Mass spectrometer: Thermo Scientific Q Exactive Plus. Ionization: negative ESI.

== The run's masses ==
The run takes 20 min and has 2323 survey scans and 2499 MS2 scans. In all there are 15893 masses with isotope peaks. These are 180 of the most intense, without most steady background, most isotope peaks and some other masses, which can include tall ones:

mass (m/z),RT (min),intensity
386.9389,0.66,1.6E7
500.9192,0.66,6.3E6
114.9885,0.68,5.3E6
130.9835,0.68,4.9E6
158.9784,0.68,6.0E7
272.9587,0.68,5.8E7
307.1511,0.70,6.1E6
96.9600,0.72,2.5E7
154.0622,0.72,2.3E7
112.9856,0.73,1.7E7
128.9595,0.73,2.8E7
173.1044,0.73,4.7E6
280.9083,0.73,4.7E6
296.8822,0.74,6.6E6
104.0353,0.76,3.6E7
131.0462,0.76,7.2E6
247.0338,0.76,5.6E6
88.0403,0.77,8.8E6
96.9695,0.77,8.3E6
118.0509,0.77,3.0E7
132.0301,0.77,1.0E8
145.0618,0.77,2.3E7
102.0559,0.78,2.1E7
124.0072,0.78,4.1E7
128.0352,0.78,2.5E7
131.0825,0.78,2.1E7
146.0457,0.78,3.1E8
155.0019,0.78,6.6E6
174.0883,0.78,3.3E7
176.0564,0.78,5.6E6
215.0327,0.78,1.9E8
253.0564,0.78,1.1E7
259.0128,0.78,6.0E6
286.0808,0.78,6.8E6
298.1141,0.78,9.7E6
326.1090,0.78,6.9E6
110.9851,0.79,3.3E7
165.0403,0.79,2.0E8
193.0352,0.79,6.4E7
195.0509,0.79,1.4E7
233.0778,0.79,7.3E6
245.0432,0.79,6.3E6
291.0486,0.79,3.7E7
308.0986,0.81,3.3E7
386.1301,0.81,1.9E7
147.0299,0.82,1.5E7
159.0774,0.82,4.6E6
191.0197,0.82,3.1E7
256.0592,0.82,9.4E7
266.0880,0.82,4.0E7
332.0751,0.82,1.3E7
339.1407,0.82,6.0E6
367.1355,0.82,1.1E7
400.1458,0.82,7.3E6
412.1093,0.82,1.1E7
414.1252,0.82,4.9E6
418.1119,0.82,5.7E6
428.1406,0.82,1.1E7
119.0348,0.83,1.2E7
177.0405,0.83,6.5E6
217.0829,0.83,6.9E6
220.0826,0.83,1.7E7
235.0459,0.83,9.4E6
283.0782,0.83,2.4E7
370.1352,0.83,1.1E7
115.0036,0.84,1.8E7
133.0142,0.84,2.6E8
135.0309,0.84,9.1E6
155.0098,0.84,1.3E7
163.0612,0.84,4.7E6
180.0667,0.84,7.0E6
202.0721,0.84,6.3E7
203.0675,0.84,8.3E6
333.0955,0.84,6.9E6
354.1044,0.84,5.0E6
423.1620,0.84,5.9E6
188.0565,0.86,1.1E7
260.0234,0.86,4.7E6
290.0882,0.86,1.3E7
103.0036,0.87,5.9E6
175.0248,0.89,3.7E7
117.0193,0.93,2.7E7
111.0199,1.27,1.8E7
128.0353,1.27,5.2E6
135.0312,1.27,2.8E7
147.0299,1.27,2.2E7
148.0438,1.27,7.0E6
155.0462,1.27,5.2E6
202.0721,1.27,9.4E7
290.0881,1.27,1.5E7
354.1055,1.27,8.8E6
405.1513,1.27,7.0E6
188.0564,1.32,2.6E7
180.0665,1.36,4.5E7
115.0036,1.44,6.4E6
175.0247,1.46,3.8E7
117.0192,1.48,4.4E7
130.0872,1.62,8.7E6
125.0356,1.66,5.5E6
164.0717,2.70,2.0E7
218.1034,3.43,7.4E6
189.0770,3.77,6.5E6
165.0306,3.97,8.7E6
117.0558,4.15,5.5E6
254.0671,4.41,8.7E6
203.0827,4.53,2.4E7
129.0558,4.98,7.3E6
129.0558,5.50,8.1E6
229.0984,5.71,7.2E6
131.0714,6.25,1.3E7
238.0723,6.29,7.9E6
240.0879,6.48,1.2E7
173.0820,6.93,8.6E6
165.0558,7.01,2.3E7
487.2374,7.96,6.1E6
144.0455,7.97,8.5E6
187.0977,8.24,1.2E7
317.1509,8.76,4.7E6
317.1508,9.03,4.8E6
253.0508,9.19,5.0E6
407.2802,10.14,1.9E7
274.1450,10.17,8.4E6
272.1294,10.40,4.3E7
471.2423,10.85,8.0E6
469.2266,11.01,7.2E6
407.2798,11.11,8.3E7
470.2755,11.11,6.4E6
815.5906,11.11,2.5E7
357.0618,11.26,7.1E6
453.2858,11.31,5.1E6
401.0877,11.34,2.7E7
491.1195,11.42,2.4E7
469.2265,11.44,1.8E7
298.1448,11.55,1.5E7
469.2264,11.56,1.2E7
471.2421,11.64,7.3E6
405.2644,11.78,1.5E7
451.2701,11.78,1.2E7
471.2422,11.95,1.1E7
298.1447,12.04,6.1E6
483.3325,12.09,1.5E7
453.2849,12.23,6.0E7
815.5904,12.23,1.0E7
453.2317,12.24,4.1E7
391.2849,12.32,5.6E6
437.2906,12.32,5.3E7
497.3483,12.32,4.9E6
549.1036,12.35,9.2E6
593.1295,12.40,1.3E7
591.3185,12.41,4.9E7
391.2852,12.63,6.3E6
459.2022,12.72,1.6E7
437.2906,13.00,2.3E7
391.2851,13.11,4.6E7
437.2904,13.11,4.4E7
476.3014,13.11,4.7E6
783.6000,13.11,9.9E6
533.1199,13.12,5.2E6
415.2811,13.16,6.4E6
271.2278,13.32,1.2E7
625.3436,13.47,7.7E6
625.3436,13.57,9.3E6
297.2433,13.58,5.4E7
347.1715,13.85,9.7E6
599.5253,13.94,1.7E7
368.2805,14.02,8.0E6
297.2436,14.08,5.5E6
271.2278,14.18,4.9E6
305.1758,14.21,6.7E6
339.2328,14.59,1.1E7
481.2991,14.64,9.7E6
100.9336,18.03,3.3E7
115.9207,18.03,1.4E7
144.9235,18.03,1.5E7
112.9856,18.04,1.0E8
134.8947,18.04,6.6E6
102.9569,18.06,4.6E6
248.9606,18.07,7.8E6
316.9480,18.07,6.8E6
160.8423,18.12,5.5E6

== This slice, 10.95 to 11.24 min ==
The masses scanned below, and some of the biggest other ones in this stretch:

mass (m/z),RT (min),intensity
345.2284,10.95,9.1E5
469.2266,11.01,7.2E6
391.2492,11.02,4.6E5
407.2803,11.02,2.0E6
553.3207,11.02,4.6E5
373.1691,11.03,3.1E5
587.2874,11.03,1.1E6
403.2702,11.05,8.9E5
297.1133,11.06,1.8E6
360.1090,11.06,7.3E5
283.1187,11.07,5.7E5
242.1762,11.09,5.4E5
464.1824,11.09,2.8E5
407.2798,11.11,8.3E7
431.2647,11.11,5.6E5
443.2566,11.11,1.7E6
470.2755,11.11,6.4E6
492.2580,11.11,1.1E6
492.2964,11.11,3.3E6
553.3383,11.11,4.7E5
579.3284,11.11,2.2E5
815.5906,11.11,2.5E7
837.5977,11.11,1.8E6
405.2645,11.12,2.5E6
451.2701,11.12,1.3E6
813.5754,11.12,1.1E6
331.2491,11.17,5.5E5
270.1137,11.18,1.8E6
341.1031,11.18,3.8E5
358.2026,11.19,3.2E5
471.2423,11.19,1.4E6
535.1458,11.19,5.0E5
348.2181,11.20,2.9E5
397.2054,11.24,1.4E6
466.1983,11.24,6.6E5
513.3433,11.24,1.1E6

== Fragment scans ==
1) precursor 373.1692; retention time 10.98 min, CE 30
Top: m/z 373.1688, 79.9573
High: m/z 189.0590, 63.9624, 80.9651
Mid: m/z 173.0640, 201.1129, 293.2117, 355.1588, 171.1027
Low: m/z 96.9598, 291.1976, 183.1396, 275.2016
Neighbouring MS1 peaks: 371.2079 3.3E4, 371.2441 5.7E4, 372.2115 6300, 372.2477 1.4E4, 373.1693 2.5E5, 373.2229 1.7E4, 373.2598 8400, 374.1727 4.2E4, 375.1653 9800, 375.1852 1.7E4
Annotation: Likely formula C18H30O6S ([M-H]-, ion C18H29O6S-).
Annotated peaks: m/z 373.1688 C18H29O6S- precursor | m/z 355.1588 C18H27O5S- loss of H2O | m/z 293.2117 C18H29O3- loss of SO3 | m/z 275.2016 C18H27O2- loss of H2O4S | m/z 201.1129 C10H17O4- | m/z 189.0590 C8H13O3S- | m/z 183.1396 C11H19O2- | m/z 173.0640 C8H13O2S- | m/z 171.1027 C9H15O3- | m/z 96.9598 HO4S- | m/z 80.9651 HO3S-

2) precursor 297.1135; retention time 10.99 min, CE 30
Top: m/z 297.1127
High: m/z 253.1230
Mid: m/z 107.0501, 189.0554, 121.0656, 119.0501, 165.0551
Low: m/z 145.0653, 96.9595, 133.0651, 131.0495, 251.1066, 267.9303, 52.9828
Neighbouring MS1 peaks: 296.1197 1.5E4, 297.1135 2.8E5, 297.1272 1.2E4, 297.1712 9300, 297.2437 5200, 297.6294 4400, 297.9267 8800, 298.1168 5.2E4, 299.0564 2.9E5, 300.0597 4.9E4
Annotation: Enterolactone, C18H18O4, [M-H]-, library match (level 2). SMILES O=C1OCC(Cc2cccc(O)c2)C1Cc1cccc(O)c1 No standard was run, so an isomer is possible.
Annotated peaks: m/z 297.1127 C18H17O4- precursor | m/z 253.1230 C17H17O2- loss of CO2 | m/z 251.1066 C17H15O2- loss of CH2O2 | m/z 189.0554 C11H9O3- | m/z 165.0551 C9H9O3- | m/z 145.0653 C10H9O- | m/z 133.0651 C9H9O- | m/z 121.0656 C8H9O- | m/z 119.0501 C8H7O- | m/z 107.0501 C7H7O- from *Cc1cccc(O)c1

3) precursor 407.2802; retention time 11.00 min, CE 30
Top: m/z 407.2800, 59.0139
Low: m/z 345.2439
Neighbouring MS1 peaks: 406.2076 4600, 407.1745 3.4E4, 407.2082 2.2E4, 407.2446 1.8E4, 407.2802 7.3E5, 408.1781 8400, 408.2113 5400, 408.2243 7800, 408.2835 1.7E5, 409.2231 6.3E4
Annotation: Composition C24H39O5-; not identified further. Likely class: Steroids and steroid derivatives.
Annotated peaks: m/z 407.2800 C24H39O5- precursor | m/z 345.2439 C22H33O3- loss of C2H6O2 | m/z 59.0139 C2H3O2-

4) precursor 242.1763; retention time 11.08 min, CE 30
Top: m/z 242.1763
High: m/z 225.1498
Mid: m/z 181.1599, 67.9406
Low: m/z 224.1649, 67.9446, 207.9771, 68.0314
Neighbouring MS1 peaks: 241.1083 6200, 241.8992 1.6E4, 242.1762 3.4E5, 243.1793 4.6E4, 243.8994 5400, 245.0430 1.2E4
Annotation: Likely formula C13H25NO3 ([M-H]-, ion C13H24NO3-).
Candidates for C13H25NO3 [M-H]-, with the chance of each: 13-amino-13-oxotridecanoic acid, NC(=O)CCCCCCCCCCCC(=O)O (in silico) 17% | none of these 83%
Annotated peaks: m/z 242.1763 C13H24NO3- precursor | m/z 225.1498 C13H21O3- loss of NH3 | m/z 224.1649 C13H22NO2- loss of H2O | m/z 181.1599 C12H21O- loss of CH3NO2

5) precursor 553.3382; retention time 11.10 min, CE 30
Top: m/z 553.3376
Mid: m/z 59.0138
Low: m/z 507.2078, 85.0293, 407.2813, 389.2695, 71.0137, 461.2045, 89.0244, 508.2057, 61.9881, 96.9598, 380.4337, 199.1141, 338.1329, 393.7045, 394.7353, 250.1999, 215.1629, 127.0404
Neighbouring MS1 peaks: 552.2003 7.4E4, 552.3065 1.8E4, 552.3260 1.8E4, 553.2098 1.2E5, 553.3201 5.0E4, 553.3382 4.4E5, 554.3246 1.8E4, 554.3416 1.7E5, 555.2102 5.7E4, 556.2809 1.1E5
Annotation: Best ion formula, uncertain: C30H49O9-.
Annotated peaks: m/z 553.3376 C30H49O9- precursor | m/z 407.2813 C24H39O5- | m/z 389.2695 C24H37O4- | m/z 127.0404 C6H7O3- | m/z 89.0244 C3H5O3- | m/z 85.0293 C4H5O2- | m/z 71.0137 C3H3O2- | m/z 59.0138 C2H3O2-

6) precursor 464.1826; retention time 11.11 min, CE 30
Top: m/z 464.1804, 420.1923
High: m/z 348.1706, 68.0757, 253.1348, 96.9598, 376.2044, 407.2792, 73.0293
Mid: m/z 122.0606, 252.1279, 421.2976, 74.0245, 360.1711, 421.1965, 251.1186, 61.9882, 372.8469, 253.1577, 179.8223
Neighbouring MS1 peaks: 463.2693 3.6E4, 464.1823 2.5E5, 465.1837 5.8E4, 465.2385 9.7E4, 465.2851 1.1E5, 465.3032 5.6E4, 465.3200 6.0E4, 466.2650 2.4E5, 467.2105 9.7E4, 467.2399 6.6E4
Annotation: Composition C25H26N3O6-; not identified further.
Annotated peaks: m/z 464.1804 C25H26N3O6- precursor | m/z 420.1923 C24H26N3O4- loss of CO2 | m/z 360.1711 C22H22N3O2- | m/z 348.1706 C21H22N3O2- | m/z 253.1348 C16H17N2O- | m/z 251.1186 C16H15N2O- | m/z 122.0606 C7H8NO- | m/z 74.0245 C2H4NO2- | m/z 73.0293 C3H5O2-

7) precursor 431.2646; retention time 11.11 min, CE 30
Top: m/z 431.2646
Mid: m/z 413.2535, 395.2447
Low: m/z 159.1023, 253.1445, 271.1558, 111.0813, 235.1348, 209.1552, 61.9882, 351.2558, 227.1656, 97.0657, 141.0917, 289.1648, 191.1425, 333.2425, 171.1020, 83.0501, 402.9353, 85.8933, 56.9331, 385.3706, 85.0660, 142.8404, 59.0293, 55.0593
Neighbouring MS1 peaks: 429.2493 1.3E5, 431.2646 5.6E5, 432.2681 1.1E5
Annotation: Best ion formula, uncertain: C22H39O8-.
Annotated peaks: m/z 431.2646 C22H39O8- precursor | m/z 413.2535 C22H37O7- loss of H2O | m/z 395.2447 C22H35O6- loss of 2 H2O | m/z 333.2425 C21H33O3- | m/z 289.1648 C14H25O6- | m/z 271.1558 C14H23O5- | m/z 253.1445 C14H21O4- | m/z 227.1656 C13H23O3- | m/z 209.1552 C13H21O2- | m/z 171.1020 C9H15O3- | m/z 159.1023 C8H15O3- | m/z 141.0917 C8H13O2- | m/z 111.0813 C7H11O- | m/z 97.0657 C6H9O- | m/z 85.0660 C5H9O- | m/z 83.0501 C5H7O-

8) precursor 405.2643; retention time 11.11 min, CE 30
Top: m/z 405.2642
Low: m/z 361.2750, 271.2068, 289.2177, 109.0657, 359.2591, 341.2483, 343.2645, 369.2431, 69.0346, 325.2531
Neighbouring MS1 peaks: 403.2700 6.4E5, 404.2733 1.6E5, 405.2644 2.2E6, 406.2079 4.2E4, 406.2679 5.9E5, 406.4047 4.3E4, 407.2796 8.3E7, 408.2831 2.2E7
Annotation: [M-H]- of C24H38O5. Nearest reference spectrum 3-Dehydrocholic acid, C12(C)C(O)CC3C(C(O)CC4CC(=O)CCC43C)C1CCC2C(C)CCC(=O)O; the fit is partial, so an isomer is as likely.
Annotated peaks: m/z 405.2642 C24H37O5- precursor | m/z 369.2431 C24H33O3- loss of 2 H2O | m/z 361.2750 C23H37O3- loss of CO2 | m/z 359.2591 C23H35O3- loss of CH2O2 | m/z 343.2645 C23H35O2- loss of CH2O3 | m/z 341.2483 C23H33O2- loss of CH2O2 + H2O | m/z 325.2531 C23H33O- loss of CH4O4 | m/z 289.2177 C19H29O2- | m/z 271.2068 C19H27O-

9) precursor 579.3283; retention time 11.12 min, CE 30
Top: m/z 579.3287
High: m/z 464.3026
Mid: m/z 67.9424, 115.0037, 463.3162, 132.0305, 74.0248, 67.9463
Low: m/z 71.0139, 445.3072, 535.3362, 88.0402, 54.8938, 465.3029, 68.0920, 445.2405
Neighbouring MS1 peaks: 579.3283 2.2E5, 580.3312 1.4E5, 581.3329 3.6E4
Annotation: Likely formula C30H48N2O9 ([M-H]-, ion C30H47N2O9-).
Candidates for C30H48N2O9 [M-H]-, with the chance of each: CC(CCC(=O)NCC(=O)NC(CC(=O)O)C(=O)O)C1CCC2C3C(O)CC4CC(O)CCC4(C)C3CC(O)C12C (in silico) 10% | CC(CCC(=O)NCC(=O)NC(CC(=O)O)C(=O)O)C1CCC2C3C(O)C(O)C4CC(O)CCC4(C)C3CCC12C (in silico) 8% | none of these 82%
Annotated peaks: m/z 579.3287 C30H47N2O9- precursor | m/z 535.3362 C29H47N2O7- loss of CO2 | m/z 464.3026 C26H42NO6- | m/z 463.3162 C26H43N2O5- | m/z 445.3072 C26H41N2O4- | m/z 132.0305 C4H6NO4- | m/z 115.0037 C4H3O4- | m/z 88.0402 C3H6NO2- | m/z 74.0248 C2H4NO2- | m/z 71.0139 C3H3O2-

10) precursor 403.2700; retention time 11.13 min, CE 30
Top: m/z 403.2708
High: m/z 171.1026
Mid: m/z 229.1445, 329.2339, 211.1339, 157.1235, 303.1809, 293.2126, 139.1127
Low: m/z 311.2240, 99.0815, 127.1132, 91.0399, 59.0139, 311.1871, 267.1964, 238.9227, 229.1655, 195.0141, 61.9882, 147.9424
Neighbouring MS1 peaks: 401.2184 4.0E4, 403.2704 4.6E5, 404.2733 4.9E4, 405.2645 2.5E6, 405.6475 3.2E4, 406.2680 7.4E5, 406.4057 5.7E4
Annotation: Composition C21H39O7-; not identified further.
Annotated peaks: m/z 403.2708 C21H39O7- precursor | m/z 329.2339 C18H33O5- loss of C3H6O2 | m/z 303.1809 C15H27O6- | m/z 293.2126 C18H29O3- | m/z 267.1964 C16H27O3- | m/z 229.1445 C12H21O4- | m/z 211.1339 C12H19O3- | m/z 171.1026 C9H15O3- | m/z 157.1235 C9H17O2- | m/z 139.1127 C9H15O- | m/z 127.1132 C8H15O- | m/z 99.0815 C6H11O- | m/z 91.0399 C3H7O3- | m/z 59.0139 C2H3O2-

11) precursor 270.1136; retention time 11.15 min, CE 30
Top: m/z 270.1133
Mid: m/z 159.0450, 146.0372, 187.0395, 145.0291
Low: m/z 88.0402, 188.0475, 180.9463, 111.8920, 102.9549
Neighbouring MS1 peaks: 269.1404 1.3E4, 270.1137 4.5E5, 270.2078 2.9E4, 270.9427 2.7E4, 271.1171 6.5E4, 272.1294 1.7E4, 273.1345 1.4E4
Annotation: Likely formula C16H17NO3 ([M-H]-, ion C16H16NO3-).
Annotated peaks: m/z 270.1133 C16H16NO3- precursor | m/z 188.0475 C11H8O3-• | m/z 187.0395 C11H7O3- loss of C5H9N | m/z 159.0450 C10H7O2- | m/z 146.0372 C9H6O2-• | m/z 145.0291 C9H5O2- | m/z 88.0402 C3H6NO2-

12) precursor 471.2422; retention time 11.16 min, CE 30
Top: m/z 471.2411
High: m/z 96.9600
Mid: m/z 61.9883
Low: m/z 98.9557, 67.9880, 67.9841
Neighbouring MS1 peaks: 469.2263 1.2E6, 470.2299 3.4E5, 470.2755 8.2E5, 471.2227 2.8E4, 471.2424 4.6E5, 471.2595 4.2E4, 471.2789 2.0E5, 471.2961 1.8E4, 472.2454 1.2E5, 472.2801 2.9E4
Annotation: Composition C24H39O7S-; not identified further. Likely class: Steroids and steroid derivatives.
Annotated peaks: m/z 471.2411 C24H39O7S- precursor | m/z 96.9600 HO4S-

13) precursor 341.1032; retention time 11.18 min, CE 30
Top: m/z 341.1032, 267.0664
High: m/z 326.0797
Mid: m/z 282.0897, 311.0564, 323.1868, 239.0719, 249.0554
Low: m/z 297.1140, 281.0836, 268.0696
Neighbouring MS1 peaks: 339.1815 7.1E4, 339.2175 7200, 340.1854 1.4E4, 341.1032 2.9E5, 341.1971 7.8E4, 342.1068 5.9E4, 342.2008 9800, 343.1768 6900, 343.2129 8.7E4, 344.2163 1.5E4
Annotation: Composition C19H17O6-; not identified further. Likely class: Stilbenes.
Annotated peaks: m/z 341.1032 C19H17O6- precursor | m/z 326.0797 C18H14O6-• | m/z 311.0564 C17H11O6- loss of C2H6 | m/z 297.1140 C18H17O4- loss of CO2 | m/z 282.0897 C17H14O4-• | m/z 267.0664 C16H11O4- loss of C3H6O2 | m/z 249.0554 C16H9O3- loss of C3H8O3 | m/z 239.0719 C15H11O3-

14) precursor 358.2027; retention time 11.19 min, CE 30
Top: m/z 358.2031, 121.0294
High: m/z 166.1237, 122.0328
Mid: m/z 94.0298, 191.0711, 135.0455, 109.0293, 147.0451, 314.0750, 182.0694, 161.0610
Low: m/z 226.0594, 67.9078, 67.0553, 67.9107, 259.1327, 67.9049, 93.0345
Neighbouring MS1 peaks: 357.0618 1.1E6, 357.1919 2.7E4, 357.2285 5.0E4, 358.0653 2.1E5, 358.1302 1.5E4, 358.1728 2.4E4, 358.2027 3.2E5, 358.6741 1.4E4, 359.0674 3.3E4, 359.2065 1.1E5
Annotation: Best ion formula, uncertain: C21H28NO4-.
Annotated peaks: m/z 358.2031 C21H28NO4- precursor | m/z 259.1327 C16H19O3- loss of C5H9NO | m/z 191.0711 C11H11O3- | m/z 166.1237 C10H16NO- | m/z 161.0610 C10H9O2- | m/z 147.0451 C9H7O2- | m/z 135.0455 C8H7O2- | m/z 121.0294 C7H5O2- | m/z 109.0293 C6H5O2- | m/z 94.0298 C5H4NO- | m/z 93.0345 C6H5O- | m/z 67.0553 C5H7-

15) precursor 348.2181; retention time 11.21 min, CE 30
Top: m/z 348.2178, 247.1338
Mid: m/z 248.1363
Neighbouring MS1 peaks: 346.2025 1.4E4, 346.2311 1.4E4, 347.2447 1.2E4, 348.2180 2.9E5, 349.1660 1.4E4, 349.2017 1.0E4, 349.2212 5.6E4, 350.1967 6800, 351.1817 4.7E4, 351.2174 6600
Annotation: Best ion formula, uncertain: C20H30NO4-.
Annotated peaks: m/z 348.2178 C20H30NO4- precursor | m/z 247.1338 C15H19O3-

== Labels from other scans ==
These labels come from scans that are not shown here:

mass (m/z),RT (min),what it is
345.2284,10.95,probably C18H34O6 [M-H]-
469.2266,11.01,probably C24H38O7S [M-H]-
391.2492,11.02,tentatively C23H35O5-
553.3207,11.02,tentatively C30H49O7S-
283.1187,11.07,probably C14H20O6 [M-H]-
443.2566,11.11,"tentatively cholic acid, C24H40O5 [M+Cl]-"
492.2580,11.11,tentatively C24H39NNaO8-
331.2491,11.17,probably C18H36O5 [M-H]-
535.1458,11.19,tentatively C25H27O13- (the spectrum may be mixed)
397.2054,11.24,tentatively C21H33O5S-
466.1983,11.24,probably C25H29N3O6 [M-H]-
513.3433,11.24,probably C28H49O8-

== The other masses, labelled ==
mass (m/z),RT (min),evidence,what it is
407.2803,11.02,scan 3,C24H39O5-
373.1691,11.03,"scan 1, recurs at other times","probably C18H30O6S [M-H]- (perhaps background, or a peak's tail)"
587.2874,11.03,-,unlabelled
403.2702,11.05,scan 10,C21H39O7-
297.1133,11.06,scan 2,"putatively Enterolactone, C18H18O4 [M-H]-"
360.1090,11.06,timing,probably [M+NO3]- of the molecule that gives 297.1133 (putatively Enterolactone)
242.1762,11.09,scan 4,probably C13H25NO3 [M-H]-
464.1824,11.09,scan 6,C25H26N3O6-
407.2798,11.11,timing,probably [M-H]- of the molecule that gives 443.2566 (tentatively cholic acid)
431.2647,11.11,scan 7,tentatively C22H39O8-
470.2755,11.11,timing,probably [M+NO3]- of the molecule that gives 443.2566 (tentatively cholic acid)
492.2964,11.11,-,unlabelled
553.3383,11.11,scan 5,tentatively C30H49O9-
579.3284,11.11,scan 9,probably C30H48N2O9 [M-H]-
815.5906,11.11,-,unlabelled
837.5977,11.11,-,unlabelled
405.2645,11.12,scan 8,"tentatively 3-Dehydrocholic acid or an isomer, C24H38O5 [M-H]-"
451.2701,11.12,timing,probably [M+HCOO]- of the molecule that gives 405.2645 (tentatively 3-Dehydrocholic acid or an isomer)
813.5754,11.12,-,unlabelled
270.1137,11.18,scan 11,probably C16H17NO3 [M-H]-
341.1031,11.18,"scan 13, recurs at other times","C19H17O6- (perhaps background, or a peak's tail)"
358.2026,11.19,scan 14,tentatively C21H28NO4-
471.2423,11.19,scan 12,C24H39O7S-
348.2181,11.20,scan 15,tentatively C20H30NO4-

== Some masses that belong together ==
- At 11.06 min, 2 masses probably come from one molecule, putatively Enterolactone (C18H18O4): 297.1133 [M-H]- and 360.1090 [M+NO3]-.
- At 11.11 min, 3 masses probably come from one molecule, tentatively cholic acid (C24H40O5): 443.2566 [M+Cl]-, 407.2798 [M-H]- and 470.2755 [M+NO3]-.
- At 11.12 min, 2 masses probably come from one molecule, tentatively 3-Dehydrocholic acid or an isomer (C24H38O5): 405.2645 [M-H]- and 451.2701 [M+HCOO]-.